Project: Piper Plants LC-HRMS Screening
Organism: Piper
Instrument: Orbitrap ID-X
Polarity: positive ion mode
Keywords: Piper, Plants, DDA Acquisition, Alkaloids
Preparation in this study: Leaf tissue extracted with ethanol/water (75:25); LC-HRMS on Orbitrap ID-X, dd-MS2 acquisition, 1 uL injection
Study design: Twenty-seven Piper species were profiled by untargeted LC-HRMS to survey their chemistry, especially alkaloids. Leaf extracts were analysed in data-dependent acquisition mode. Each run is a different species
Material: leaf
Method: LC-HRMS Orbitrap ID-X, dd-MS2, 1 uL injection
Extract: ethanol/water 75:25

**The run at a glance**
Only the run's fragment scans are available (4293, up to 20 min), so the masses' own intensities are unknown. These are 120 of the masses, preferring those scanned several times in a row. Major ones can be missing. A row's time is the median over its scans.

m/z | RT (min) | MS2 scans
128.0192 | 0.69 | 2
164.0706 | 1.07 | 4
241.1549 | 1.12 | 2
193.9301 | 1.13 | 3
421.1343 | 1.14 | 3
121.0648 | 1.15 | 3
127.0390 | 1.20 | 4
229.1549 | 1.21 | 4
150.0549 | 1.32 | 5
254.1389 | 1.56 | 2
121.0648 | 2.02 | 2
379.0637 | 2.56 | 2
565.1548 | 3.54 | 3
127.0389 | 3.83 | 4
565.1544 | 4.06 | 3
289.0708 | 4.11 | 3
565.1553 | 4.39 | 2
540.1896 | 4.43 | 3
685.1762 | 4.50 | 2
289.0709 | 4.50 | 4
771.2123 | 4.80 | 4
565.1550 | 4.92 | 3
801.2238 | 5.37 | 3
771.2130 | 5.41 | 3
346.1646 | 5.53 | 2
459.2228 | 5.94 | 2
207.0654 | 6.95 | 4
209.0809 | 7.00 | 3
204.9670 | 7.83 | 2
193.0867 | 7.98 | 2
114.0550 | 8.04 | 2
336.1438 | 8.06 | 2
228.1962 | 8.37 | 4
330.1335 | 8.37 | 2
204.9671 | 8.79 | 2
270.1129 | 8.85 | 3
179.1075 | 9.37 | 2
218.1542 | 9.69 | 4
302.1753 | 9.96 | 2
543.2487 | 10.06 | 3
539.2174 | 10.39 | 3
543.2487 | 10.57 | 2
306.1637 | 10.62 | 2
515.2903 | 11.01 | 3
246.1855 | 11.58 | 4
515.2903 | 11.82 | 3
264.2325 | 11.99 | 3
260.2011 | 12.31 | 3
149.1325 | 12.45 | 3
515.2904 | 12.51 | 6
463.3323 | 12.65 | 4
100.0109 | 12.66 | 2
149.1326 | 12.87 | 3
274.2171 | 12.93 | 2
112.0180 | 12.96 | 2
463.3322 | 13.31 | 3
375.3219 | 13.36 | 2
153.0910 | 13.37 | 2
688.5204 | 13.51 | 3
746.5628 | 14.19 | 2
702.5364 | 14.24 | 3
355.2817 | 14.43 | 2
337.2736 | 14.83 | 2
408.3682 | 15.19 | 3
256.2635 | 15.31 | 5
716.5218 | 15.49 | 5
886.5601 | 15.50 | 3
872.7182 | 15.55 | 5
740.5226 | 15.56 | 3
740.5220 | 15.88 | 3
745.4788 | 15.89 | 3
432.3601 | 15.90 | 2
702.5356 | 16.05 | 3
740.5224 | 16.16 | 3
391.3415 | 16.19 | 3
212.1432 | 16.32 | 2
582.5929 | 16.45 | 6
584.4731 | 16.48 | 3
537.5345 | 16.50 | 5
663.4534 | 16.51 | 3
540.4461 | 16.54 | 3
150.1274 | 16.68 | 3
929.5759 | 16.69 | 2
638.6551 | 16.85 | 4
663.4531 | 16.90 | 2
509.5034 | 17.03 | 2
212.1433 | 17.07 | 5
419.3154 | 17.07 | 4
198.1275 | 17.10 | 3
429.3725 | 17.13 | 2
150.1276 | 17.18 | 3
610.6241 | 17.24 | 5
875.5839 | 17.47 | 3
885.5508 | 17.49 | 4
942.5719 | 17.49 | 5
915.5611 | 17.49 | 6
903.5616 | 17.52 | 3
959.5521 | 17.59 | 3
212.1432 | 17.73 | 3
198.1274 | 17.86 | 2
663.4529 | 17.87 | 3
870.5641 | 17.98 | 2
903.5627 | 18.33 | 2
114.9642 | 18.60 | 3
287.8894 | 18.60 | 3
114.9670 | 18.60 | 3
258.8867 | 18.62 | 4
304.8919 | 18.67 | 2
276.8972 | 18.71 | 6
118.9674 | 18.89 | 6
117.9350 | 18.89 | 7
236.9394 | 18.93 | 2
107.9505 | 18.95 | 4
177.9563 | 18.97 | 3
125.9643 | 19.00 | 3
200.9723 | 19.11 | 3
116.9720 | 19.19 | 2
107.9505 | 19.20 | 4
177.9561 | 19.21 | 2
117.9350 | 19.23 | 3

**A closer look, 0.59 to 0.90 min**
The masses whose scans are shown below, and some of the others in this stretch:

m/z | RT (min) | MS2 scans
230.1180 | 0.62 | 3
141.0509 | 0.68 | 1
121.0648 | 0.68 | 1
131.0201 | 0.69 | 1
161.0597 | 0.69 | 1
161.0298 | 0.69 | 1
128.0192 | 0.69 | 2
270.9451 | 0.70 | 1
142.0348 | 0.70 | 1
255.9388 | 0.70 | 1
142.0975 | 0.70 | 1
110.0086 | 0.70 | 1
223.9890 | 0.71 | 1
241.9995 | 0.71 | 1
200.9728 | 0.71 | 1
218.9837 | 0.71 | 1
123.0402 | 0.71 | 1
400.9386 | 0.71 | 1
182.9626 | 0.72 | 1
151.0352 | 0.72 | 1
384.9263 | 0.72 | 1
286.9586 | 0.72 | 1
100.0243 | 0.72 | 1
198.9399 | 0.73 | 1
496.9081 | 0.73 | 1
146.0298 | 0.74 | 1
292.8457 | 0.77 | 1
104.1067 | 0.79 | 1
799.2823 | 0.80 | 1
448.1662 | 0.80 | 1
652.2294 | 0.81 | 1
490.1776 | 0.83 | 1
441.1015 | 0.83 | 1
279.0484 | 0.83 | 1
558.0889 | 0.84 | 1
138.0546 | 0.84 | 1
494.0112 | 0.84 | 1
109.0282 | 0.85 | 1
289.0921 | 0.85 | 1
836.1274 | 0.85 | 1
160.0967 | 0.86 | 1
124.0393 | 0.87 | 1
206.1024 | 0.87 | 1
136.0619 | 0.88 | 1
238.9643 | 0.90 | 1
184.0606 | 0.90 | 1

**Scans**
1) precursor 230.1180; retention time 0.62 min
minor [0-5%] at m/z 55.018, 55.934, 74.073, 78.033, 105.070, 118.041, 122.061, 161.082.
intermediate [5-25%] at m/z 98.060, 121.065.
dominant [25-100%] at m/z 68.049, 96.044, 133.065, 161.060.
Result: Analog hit: Piperlotine A | COc1ccc(C=CC(=O)N2CCCC2)cc1 | [M+H]+ | delta -2.0157 | -H2. Likely C14H15NO2, observed as [M+H]+. The link is tentative.
Fragment ions: 55.018: C3H3O+; 68.049: C4H6N+; 96.044: C5H6NO+; 98.060: C5H8NO+; 105.070: C8H9+; 122.061: C7H8NO+; 133.065: C9H9O+; 161.060: C10H9O2+

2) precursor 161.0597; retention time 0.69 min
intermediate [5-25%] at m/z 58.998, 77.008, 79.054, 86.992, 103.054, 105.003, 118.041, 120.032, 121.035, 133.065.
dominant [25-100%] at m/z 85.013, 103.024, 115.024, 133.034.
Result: Tentative composition C10H9O2+. May be an in-source fragment. Much of the strong signal is not assigned to this ion.

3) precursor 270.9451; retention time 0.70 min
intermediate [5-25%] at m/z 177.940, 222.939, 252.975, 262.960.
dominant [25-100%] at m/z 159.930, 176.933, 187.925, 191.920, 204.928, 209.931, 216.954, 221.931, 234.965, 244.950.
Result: Reads as inorganic or metal-containing ion. (p = 0.65)

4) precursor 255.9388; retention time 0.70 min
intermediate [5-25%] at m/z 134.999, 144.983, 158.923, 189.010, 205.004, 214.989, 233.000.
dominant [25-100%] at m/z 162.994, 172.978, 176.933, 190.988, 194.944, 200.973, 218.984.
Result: Reads as inorganic or metal-containing ion. This scan alone may not settle the call. (p = 0.78)

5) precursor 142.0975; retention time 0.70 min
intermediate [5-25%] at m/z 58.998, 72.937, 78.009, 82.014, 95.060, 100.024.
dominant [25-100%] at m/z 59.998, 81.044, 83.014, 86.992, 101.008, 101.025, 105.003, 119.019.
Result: [M+H]+ of C6H11N3O; a weak lead is Histidinol, NC(CO)Cc1c[nH]cn1 or something close to it. Much of the strong signal is not assigned to this ion.

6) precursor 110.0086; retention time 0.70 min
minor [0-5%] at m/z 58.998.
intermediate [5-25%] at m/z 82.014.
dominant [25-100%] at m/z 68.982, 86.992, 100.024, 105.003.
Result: Likely magnesium adduct ion: MgC3H4NO2+. (p = 0.97)

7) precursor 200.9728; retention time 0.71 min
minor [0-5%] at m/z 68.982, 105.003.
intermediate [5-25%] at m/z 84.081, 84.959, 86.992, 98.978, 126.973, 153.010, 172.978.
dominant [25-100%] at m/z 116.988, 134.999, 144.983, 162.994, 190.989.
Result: Neutral losses: CO to 172.978. No confident formula. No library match.

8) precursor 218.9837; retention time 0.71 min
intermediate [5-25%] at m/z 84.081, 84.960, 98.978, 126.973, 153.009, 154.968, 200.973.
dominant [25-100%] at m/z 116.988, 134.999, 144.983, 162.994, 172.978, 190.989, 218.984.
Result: Likely calcium adduct ion: CaC8H5NO4+. This scan alone may not settle the call. (p = 0.85)

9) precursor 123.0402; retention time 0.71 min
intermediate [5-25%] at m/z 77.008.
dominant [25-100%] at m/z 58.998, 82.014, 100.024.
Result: Likely magnesium adduct ion: MgC4H7N2O+. (p = 0.57)

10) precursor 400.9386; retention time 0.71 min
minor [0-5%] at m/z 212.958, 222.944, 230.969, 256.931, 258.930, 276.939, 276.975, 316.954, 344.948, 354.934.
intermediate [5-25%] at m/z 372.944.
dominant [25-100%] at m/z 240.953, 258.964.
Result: Reads as inorganic or metal-containing ion. (p = 0.80)

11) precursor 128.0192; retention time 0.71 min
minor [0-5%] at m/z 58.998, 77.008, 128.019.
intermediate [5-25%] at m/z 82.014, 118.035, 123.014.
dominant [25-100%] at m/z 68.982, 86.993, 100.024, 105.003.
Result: Likely magnesium adduct ion: MgC3H6NO3+. (p = 0.73)

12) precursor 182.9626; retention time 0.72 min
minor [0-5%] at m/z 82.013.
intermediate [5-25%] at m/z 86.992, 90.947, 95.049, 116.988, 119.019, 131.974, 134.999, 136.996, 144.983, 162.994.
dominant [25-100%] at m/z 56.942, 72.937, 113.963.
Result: Tentative composition C11ClO+. This ion alone may not settle the call. Much of the strong signal is not assigned to this ion.

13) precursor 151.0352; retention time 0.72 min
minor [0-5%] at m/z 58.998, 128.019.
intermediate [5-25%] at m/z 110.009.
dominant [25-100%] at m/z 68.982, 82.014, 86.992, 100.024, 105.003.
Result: Likely magnesium adduct ion: MgC5H7N2O2+. (p = 0.59)

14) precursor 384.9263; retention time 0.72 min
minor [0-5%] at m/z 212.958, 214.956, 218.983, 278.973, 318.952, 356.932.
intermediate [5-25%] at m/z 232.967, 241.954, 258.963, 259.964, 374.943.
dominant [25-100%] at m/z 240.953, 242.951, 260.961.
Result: Reads as inorganic or metal-containing ion. (p = 0.80)

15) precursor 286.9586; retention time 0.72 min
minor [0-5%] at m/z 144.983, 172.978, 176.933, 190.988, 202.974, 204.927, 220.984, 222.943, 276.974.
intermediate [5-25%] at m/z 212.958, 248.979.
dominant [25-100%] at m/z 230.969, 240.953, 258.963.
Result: Reads as inorganic or metal-containing ion. (p = 0.80)

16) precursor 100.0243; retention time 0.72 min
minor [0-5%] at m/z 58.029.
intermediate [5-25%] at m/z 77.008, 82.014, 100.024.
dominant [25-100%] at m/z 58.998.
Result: Likely magnesium adduct ion: MgC2H6NO2+. (p = 0.88)

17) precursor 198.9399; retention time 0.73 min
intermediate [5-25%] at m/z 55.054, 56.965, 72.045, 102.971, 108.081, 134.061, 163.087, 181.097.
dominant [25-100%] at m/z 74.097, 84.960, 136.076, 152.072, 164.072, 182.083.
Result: No confident formula. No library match.

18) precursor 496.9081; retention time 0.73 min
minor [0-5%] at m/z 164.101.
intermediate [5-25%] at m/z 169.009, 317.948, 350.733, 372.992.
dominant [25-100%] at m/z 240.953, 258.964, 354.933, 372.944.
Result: Reads as inorganic or metal-containing ion. (p = 0.80)

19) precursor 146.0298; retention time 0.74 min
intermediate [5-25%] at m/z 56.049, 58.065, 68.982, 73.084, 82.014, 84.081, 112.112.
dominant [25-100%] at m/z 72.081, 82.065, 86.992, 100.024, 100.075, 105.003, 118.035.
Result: Likely magnesium adduct ion: MgC3H8NO4+. (p = 0.64)

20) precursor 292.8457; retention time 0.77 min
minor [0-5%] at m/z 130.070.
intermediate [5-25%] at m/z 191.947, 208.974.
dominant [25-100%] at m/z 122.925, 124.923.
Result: Reads as inorganic or metal-containing ion. This scan alone may not settle the call. (p = 0.78)

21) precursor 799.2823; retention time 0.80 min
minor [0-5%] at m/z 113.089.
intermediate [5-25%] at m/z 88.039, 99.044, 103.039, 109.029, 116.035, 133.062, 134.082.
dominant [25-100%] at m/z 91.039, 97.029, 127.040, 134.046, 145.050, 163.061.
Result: Small ions: 145.050 C7H5N4+, 134.046 C5H4N5+, 109.029 C6H5O2+, 99.044 C5H7O2+, 97.029 C5H5O2+, 91.039 C3H7O3+, 88.039 C3H6NO2+. No confident formula. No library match.

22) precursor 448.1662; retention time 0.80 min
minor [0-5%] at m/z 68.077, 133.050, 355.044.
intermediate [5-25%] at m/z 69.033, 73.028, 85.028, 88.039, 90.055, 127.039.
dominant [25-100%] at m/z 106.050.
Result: Tentative formulas, best first: C15H30NO14+, score 0.87. If C15H30NO14+: assigned product ions: 133.050 C5H9O4+, 127.039 C6H7O3+, 85.028 C4H5O2+, 73.028 C3H5O2+, 69.033 C4H5O+. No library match.

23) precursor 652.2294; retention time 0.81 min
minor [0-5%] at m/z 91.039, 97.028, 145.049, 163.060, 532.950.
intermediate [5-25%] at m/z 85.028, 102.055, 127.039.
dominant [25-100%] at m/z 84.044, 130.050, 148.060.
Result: Small ions: 148.060 C5H10NO4+, 130.050 C5H8NO3+, 127.039 C6H7O3+, 102.055 C4H8NO2+, 85.028 C4H5O2+, 84.044 C4H6NO+. No confident formula. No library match.

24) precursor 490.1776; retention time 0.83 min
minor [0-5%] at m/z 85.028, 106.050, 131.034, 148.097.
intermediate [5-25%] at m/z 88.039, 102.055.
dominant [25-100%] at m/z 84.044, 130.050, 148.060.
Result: Likely magnesium adduct ion: MgC17H30N4O11+. (p = 0.56)

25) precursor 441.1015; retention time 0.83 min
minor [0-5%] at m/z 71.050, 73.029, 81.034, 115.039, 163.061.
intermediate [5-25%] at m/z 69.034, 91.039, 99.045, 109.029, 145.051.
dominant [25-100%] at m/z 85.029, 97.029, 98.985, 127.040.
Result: Ion C12H26O15P+, likely [M+H]+ of C12H25O15P; structure open. (p = 0.86).
Fragment ions: 69.034: C4H5O+; 85.029: C4H5O2+; 91.039: C3H7O3+; 97.029: C5H5O2+; 98.985: H4O4P+; 99.045: C5H7O2+; 109.029: C6H5O2+; 127.040: C6H7O3+

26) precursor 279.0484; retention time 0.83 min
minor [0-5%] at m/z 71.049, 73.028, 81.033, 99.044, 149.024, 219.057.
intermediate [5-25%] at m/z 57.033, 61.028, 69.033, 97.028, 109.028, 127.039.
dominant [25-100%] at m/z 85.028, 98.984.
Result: [M+H]+ of C6H15O10P; best candidate, uncertain: O=P(O)(O)OC(O)C(O)C(O)C(O)C(O)CO. (p = 0.54). Class: Organic phosphoric acids and derivatives.
Chance of each structure for C6H15O10P [M+H]+: 54% O=P(O)(O)OC(O)C(O)C(O)C(O)C(O)CO; 46% not listed
Fragment ions: 57.033: C3H5O+; 61.028: C2H5O2+; 69.033: C4H5O+; 81.033: C5H5O+; 85.028: C4H5O2+; 97.028: C5H5O2+; 98.984: H4O4P+; 109.028: C6H5O2+; 127.039: C6H7O3+

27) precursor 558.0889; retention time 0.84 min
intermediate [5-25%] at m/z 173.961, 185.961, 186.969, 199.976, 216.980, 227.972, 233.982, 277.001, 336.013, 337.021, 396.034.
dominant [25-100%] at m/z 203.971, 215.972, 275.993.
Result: Reads as inorganic or metal-containing ion. This scan alone may not settle the call. (p = 0.70)

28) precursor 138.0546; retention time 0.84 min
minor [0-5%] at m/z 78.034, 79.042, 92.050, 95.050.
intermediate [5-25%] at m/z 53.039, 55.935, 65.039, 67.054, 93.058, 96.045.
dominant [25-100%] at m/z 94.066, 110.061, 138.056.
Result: Composition C7H8NO2+; not identified further. (p = 1.00). Class: Pyridines and derivatives.
Fragment ions: 53.039: C4H5+; 65.039: C5H5+; 67.054: C5H7+; 92.050: C6H6N+; 94.066: C6H8N+; 96.045: C5H6NO+; 110.061: C6H8NO+; 138.056: C7H8NO2+ (precursor)

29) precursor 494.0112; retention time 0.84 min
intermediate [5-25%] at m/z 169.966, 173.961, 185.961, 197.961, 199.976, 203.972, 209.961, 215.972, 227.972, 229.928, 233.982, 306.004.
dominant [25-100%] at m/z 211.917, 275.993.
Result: Reads as inorganic or metal-containing ion. (p = 0.65)

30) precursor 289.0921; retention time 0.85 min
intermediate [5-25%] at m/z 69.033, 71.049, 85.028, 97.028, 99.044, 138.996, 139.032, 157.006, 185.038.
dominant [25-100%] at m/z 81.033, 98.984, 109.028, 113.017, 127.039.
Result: Tentative composition C12H17O8+. Much of the strong signal is not assigned to this ion.

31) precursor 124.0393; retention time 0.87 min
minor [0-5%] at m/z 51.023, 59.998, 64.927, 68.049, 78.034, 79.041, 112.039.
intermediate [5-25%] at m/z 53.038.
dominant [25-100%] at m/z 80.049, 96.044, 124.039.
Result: nicotinic acid, C6H5NO2, [M+H]+, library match (level 2). SMILES O=C(O)c1cccnc1 Alternative with the same formula: Isonicotinic acid (O=C(O)c1ccncc1). Compound class: Pyridines and derivatives.
Fragment ions: 53.038: C4H5+; 68.049: C4H6N+; 78.034: C5H4N+; 80.049: C5H6N+; 96.044: C5H6NO+; 124.039: C6H6NO2+ (precursor)

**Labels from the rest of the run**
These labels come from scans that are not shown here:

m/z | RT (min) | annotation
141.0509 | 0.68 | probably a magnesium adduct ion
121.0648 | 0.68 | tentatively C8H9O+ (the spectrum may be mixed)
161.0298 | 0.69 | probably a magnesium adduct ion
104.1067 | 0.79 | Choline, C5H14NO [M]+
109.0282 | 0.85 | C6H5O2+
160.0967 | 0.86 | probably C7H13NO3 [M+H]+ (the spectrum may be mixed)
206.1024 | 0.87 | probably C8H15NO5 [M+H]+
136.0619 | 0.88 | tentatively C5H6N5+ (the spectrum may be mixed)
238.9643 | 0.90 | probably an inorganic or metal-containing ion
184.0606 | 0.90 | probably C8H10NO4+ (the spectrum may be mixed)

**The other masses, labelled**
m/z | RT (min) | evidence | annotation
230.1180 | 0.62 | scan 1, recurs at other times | probably C14H15NO2 [M+H]+ (perhaps background, or a peak's tail)
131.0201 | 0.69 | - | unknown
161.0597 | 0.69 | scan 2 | tentatively C10H9O2+ (the spectrum may be mixed)
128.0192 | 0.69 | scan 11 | probably a magnesium adduct ion
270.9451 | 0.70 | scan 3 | probably an inorganic or metal-containing ion
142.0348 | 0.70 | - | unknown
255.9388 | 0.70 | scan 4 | probably an inorganic or metal-containing ion
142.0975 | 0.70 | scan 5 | tentatively Histidinol or an isomer, C6H11N3O [M+H]+ (the spectrum may be mixed)
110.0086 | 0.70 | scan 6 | probably a magnesium adduct ion
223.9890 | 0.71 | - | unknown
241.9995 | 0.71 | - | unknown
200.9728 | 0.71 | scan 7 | unknown
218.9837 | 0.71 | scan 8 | probably a calcium adduct ion
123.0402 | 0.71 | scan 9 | probably a magnesium adduct ion
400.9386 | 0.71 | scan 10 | probably an inorganic or metal-containing ion
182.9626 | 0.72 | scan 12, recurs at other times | tentatively C11ClO+ (the spectrum may be mixed) (perhaps background, or a peak's tail)
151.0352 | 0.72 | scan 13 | probably a magnesium adduct ion
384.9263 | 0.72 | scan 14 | probably an inorganic or metal-containing ion
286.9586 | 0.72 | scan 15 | probably an inorganic or metal-containing ion
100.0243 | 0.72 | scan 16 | probably a magnesium adduct ion
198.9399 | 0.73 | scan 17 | unknown
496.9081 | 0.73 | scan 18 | probably an inorganic or metal-containing ion
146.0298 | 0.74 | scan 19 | probably a magnesium adduct ion
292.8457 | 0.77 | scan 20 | probably an inorganic or metal-containing ion
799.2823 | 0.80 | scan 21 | unknown
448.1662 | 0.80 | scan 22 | unknown
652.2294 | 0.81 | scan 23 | unknown
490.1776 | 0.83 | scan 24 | probably a magnesium adduct ion
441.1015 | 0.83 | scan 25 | probably C12H25O15P [M+H]+
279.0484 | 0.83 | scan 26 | tentatively O=P(O)(O)OC(O)C(O)C(O)C(O)C(O)CO, C6H15O10P [M+H]+
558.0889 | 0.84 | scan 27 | probably an inorganic or metal-containing ion
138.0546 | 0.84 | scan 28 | C7H8NO2+
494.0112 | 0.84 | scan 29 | probably an inorganic or metal-containing ion
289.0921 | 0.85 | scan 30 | tentatively C12H17O8+ (the spectrum may be mixed)
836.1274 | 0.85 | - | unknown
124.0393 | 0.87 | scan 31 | putatively nicotinic acid or an isomer, C6H5NO2 [M+H]+